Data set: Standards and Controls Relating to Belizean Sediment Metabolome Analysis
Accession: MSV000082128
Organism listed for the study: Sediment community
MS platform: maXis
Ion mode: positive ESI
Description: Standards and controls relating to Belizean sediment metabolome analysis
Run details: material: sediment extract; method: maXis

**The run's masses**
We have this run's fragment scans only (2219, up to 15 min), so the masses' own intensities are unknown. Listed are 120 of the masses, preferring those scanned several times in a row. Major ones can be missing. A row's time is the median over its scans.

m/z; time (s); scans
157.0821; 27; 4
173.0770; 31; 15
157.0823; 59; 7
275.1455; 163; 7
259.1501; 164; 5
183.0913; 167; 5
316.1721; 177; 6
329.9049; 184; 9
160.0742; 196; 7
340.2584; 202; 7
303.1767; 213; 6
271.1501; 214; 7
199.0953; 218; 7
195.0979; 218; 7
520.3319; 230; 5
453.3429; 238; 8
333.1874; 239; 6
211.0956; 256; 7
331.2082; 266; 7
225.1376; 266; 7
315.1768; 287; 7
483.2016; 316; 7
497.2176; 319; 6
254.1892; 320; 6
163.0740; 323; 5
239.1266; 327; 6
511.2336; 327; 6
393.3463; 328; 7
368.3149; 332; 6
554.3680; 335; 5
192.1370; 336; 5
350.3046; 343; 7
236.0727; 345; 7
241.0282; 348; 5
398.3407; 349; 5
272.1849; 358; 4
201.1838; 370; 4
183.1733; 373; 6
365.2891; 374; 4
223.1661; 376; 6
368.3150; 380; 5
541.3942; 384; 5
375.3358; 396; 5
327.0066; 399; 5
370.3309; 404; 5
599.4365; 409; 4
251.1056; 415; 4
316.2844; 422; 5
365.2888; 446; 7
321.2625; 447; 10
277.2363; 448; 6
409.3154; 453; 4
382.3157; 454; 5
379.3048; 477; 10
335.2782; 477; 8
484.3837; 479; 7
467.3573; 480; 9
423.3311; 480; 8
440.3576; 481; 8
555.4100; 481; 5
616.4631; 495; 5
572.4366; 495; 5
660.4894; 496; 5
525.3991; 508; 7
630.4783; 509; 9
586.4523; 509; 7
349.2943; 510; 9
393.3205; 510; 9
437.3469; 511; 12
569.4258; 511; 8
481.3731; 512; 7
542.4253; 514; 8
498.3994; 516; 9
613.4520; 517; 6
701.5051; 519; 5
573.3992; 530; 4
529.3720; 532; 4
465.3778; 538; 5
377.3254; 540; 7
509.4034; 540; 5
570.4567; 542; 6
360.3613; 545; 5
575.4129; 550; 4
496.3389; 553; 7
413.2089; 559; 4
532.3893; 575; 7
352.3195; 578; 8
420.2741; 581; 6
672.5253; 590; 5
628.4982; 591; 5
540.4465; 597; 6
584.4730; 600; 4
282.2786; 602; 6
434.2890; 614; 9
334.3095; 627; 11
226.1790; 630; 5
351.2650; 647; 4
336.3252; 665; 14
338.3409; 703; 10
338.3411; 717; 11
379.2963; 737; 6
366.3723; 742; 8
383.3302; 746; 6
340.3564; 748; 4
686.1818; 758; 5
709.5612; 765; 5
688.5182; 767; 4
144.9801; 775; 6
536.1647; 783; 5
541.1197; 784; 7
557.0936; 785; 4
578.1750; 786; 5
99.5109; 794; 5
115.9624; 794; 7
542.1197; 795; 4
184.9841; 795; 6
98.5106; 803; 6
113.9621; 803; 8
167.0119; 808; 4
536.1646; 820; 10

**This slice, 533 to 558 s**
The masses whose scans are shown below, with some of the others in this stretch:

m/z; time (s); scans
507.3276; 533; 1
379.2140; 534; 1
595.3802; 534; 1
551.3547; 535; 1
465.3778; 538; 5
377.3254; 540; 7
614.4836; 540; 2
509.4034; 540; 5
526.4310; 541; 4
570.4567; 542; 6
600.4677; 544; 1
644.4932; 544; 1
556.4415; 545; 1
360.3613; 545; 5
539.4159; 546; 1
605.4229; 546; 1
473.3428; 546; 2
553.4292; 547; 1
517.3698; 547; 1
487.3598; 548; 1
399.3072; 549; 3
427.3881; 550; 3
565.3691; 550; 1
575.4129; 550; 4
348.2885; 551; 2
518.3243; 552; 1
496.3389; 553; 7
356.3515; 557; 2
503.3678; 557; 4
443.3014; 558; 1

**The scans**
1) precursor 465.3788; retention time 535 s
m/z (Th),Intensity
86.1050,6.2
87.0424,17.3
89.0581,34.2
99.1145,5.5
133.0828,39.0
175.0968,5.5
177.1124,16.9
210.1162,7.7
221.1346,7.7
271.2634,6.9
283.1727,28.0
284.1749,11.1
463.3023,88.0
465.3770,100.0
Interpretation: Tentative composition C25H53O7+. This scan alone may not settle the call. Much of the strong signal is not assigned to this ion.

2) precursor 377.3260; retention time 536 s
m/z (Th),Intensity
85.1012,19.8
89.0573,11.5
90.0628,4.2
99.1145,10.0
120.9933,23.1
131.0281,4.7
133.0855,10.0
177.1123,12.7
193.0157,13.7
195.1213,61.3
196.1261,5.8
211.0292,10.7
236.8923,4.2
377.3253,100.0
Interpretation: Ion C21H45O5+, likely [M+H]+ of C21H44O5; structure open.
Ranked candidates for C21H44O5 [M+H]+: 2-[2-[2-(2-tridecoxyethoxy)ethoxy]ethoxy]ethanol, CCCCCCCCCCCCCOCCOCCOCCOCCO, p=0.38; 1-[2-[2-[2-(2-pentoxyethoxy)ethoxy]ethoxy]ethoxy]octane, CCCCCCCCOCCOCCOCCOCCOCCCCC, p=0.06; 2-[2-[2-[2-(11-methyldodecoxy)ethoxy]ethoxy]ethoxy]ethanol, CC(C)CCCCCCCCCCOCCOCCOCCOCCO, p=0.04; other, p=0.52
Annotated peaks: 377.3253: C21H45O5+ (precursor); 195.1213: C8H19O5+; 85.1012: C6H13+

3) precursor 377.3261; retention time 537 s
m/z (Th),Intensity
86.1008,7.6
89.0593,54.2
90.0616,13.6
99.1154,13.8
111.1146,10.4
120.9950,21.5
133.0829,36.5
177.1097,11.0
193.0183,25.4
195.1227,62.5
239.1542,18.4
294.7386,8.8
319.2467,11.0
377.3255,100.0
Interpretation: Composition C21H45O5+; not identified further. This scan alone may not settle the call.

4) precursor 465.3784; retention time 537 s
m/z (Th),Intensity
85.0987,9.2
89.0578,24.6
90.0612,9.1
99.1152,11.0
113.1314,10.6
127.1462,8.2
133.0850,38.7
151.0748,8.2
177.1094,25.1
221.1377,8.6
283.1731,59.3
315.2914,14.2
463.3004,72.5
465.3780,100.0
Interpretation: Small ions: 151.0748 C9H11O2+, 133.0850 C6H13O3+, 113.1314 C8H17+. Commonly read as 133.0850 (polyethylene glycol unit), though other structures fit.

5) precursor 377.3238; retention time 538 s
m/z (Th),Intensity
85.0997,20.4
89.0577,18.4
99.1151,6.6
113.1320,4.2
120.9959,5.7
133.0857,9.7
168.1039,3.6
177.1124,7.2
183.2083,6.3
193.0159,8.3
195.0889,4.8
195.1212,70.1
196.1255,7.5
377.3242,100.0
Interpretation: Ion C21H45O5+, likely [M+H]+ of C21H44O5; structure open. This scan alone may not settle the call.
Annotated peaks: 377.3242: C21H45O5+ (precursor); 195.1212: C8H19O5+; 113.1320: C8H17+; 85.0997: C6H13+

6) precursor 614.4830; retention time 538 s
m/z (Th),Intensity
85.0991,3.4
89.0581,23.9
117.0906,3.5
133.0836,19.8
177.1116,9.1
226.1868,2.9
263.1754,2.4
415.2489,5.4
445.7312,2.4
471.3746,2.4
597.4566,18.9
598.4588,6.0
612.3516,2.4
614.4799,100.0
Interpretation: Small ions: 117.0906 C6H13O2+.

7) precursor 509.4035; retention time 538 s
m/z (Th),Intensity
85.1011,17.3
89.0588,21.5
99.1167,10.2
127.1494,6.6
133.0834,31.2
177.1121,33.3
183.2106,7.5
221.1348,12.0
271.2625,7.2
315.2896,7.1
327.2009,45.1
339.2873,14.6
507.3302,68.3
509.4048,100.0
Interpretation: Small ions: 99.1167 C7H15+, 89.0588 C4H9O2+, 85.1011 C6H13+. Commonly read as 89.0588 (polyethylene glycol unit), though other structures fit.

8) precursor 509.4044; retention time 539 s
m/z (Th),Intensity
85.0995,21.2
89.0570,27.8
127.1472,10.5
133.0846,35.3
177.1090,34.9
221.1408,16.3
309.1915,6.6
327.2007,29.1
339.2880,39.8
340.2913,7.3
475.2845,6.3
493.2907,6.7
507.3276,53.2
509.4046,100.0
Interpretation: Small ions: 127.1472 C9H19+.

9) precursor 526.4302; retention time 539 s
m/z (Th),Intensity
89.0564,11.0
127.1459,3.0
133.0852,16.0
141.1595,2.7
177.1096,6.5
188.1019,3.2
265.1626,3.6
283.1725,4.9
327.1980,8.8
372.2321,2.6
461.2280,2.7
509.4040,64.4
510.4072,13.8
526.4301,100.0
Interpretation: Tentative composition C27H60NO8+. Another ion of the same compound would help confirm this.

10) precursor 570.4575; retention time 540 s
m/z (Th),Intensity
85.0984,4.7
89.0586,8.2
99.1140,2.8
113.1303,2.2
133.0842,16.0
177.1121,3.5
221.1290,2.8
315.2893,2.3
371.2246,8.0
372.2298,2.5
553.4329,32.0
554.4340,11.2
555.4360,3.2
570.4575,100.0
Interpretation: Small ions: 89.0586 C4H9O2+. Commonly read as 89.0586 (polyethylene glycol unit), though other structures fit.

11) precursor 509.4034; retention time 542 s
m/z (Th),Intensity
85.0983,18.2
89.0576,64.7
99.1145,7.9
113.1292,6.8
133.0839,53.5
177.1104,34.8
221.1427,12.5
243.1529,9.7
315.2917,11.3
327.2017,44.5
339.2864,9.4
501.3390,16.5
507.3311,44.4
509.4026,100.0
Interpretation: Tentative composition C27H57O8+. Much of the strong signal is not assigned to this ion.

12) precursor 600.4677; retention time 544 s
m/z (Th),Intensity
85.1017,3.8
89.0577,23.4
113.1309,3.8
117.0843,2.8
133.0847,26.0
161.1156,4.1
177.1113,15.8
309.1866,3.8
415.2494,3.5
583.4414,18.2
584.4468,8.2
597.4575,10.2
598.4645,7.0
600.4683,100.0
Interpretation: Unknown.

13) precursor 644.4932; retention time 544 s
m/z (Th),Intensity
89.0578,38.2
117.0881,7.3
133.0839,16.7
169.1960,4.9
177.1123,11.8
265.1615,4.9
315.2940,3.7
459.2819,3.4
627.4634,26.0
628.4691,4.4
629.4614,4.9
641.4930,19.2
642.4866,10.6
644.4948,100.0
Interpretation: Losses from the precursor: NH3 to 627.4634.

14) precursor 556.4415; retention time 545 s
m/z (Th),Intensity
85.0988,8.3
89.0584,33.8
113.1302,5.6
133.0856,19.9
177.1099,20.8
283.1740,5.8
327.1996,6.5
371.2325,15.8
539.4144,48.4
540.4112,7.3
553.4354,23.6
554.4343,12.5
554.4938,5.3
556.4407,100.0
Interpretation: Ion C28H62NO9+, likely [M+NH4]+ of C28H58O9; structure open.

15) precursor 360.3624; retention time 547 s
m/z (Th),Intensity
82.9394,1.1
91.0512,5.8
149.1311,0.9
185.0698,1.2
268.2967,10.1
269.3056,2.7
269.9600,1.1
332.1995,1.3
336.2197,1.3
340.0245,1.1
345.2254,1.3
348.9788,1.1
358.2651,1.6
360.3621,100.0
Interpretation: Composition C25H46N+; not identified further.

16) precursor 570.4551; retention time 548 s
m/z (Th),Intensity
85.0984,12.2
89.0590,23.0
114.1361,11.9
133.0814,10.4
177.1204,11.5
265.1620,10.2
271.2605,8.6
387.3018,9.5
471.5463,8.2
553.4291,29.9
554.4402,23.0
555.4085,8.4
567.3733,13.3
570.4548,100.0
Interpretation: Composition C29H64NO9+; not identified further. This scan alone may not settle the call.

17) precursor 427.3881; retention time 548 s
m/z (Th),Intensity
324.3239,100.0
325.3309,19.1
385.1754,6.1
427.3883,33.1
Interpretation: Tentatively carboxymethyl-dimethyl-[3-(octadecanoylamino)propyl]azanium, CCCCCCCCCCCCCCCCCC(=O)NCCC[N+](C)(C)CC(=O)[O-] or a related isomer (C25H50N2O3, [M+H]+).
Annotated peaks: 427.3883: C25H51N2O3+ (precursor); 324.3239: C21H42NO+

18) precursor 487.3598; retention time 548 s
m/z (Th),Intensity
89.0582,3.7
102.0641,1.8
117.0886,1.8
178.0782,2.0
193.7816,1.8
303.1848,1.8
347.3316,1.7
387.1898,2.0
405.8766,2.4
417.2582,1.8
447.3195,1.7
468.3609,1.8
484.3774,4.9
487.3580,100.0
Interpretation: Tentative composition C25H52NaO7+. Another ion of the same compound would help confirm this.

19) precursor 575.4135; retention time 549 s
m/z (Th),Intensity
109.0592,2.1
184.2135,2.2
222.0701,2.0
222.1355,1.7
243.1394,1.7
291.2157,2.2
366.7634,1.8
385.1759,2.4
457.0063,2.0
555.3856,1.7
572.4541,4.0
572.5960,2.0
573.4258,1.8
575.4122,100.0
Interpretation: Tentative composition C29H60NaO9+. Another ion of the same compound would help confirm this.

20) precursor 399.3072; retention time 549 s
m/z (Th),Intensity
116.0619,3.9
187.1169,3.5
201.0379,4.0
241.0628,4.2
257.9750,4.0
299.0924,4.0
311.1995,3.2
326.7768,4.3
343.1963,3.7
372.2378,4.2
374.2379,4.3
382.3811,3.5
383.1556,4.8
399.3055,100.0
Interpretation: Composition C21H44NaO5+; not identified further. Another ion of the same compound would help confirm this.

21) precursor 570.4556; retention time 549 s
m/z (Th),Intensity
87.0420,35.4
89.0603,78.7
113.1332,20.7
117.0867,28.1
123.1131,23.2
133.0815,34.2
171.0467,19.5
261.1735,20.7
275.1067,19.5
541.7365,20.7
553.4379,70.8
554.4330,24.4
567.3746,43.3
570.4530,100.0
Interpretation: Composition C29H64NO9+; not identified further. This scan alone may not settle the call. Much of the strong signal is not assigned to this ion.

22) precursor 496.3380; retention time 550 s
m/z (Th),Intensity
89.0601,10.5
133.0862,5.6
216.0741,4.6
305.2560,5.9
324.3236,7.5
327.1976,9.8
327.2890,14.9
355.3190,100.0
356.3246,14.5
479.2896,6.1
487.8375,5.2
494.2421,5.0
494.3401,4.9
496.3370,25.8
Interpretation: Level 3: LPE 19:0 | C24H50NO7P | [M+H]+.
Annotated peaks: 496.3370: C24H51NO7P+ (precursor); 355.3190: C22H43O3+; 327.2890: C23H37N+•; 324.3236: C21H42NO+

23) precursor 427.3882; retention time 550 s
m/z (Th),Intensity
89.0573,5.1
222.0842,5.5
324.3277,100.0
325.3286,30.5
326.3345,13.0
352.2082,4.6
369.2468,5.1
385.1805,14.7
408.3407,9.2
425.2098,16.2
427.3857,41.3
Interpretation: Composition C25H51N2O3+; not identified further. This scan alone may not settle the call.

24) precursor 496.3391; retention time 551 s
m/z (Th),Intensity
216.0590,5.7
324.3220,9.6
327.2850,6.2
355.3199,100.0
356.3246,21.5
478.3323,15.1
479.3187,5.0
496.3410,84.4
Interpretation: LPE 19:0, C24H50NO7P, [M+H]+; lysophosphatidylethanolamine by its class-specific fragments.

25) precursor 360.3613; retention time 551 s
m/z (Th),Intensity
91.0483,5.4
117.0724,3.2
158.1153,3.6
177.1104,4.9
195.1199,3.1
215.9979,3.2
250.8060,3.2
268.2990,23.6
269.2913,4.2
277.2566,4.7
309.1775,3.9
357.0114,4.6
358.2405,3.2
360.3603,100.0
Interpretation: Tentatively Cetalkonium, CCCCCCCCCCCCCCCC[N+](C)(C)Cc1ccccc1 or a related isomer (C25H46N, [M]+).

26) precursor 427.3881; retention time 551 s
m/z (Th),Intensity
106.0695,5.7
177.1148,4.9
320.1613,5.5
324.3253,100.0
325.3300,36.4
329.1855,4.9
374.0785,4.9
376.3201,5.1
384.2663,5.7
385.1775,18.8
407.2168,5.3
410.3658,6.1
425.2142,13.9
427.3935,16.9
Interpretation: Tentative composition C25H51N2O3+.

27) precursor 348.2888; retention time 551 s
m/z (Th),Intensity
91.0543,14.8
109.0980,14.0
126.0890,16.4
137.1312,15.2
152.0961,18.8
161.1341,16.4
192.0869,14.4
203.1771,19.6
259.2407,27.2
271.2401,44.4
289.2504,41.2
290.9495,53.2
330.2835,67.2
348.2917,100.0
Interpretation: Small ions: 137.1312 C10H17+, 91.0543 C7H7+. Commonly read as 91.0543 (benzyl or tropylium), though other structures fit.

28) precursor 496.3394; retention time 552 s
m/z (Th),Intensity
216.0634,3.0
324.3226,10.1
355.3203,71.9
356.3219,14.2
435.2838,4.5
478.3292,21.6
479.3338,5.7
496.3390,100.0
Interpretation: [M+H]+ of LPE 19:0, C24H50NO7P (rule-based lipid annotation).
Annotated peaks: 496.3390: C24H51NO7P+ (precursor); 435.2838: C22H44O6P+; 324.3226: C21H42NO+

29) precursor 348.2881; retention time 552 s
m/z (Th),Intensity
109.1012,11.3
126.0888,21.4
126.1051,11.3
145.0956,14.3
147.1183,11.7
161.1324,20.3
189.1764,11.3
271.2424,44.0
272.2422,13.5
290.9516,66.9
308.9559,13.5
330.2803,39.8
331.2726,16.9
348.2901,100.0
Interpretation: Small ions: 145.0956 C6H13N2O2+.

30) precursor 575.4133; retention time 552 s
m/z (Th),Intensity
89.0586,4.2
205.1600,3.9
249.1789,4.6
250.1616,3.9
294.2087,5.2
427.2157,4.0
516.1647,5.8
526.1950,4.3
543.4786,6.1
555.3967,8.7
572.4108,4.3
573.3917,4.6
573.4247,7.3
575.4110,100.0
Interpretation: Tentative composition C29H60NaO9+. Another ion of the same compound would help confirm this.

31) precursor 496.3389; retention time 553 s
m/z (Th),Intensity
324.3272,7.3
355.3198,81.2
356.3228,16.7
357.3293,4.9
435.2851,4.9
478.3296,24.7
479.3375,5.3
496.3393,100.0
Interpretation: Fragments are those of a lysophosphatidylethanolamine. Mass fits LPE 19:0, C24H50NO7P, as [M+H]+.
Annotated peaks: 496.3393: C24H51NO7P+ (precursor); 435.2851: C22H44O6P+

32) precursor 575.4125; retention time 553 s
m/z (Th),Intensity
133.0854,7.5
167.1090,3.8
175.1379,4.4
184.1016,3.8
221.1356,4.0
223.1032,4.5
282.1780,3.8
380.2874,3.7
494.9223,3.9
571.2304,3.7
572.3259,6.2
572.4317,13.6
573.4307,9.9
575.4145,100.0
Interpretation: Small ions: 133.0854 C6H13O3+. Commonly read as 133.0854 (polyethylene glycol unit), though other structures fit.

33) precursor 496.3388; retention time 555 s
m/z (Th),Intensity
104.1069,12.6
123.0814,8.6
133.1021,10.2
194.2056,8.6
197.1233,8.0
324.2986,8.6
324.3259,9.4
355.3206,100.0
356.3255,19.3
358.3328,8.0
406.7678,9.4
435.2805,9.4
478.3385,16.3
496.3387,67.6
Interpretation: Composition C24H51NO7P+; not identified further.

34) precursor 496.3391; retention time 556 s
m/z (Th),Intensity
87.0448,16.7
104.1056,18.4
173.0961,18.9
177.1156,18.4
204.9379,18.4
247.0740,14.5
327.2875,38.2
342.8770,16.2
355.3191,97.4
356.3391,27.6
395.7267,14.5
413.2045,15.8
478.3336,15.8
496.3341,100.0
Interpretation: [M+H]+ of LPE 19:0, C24H50NO7P (rule-based lipid annotation).
Annotated peaks: 496.3341: C24H51NO7P+ (precursor); 355.3191: C22H43O3+; 327.2875: C20H39O3+

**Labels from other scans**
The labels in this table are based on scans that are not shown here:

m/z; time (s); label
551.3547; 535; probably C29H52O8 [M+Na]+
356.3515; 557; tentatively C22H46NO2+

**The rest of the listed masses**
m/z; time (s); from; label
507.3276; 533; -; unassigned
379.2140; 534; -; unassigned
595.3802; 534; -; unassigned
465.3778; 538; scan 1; tentatively C25H53O7+ (the spectrum may be mixed)
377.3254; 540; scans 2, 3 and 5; probably C21H44O5 [M+H]+
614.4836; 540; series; likely an ethoxylated polymer, in a series with steps of C2H4O
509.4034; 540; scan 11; tentatively C27H57O8+ (the spectrum may be mixed)
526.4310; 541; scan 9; tentatively C27H60NO8+, in a PEG-type series, so probably a contaminant
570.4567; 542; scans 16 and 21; probably C29H64NO9+, in a PEG-type series, so probably a contaminant
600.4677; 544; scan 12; unassigned
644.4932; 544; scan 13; unassigned
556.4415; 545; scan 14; probably C28H58O9 [M+NH4]+
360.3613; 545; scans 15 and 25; tentatively Cetalkonium or an isomer, C25H46N [M]+, usually a lab contaminant
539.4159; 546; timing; probably [M+H]+ of the molecule that gives 556.4415 (C28H58O9)
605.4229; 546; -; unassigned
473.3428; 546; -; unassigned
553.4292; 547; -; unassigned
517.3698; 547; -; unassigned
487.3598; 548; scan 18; tentatively C25H52NaO7+
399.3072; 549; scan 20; probably C21H44NaO5+
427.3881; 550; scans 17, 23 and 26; tentatively carboxymethyl-dimethyl-[3-(octadecanoylamino)propyl]azanium or an isomer, C25H50N2O3 [M+H]+, usually a lab contaminant
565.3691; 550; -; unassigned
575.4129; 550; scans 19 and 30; tentatively C29H60NaO9+
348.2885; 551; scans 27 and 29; unassigned
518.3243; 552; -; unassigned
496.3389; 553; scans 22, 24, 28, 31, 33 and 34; LPE 19:0, C24H50NO7P [M+H]+
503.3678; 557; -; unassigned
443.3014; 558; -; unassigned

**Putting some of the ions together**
- At 545 s, 2 masses probably come from one molecule, C28H58O9: 556.4415 [M+NH4]+ and 539.4159 [M+H]+.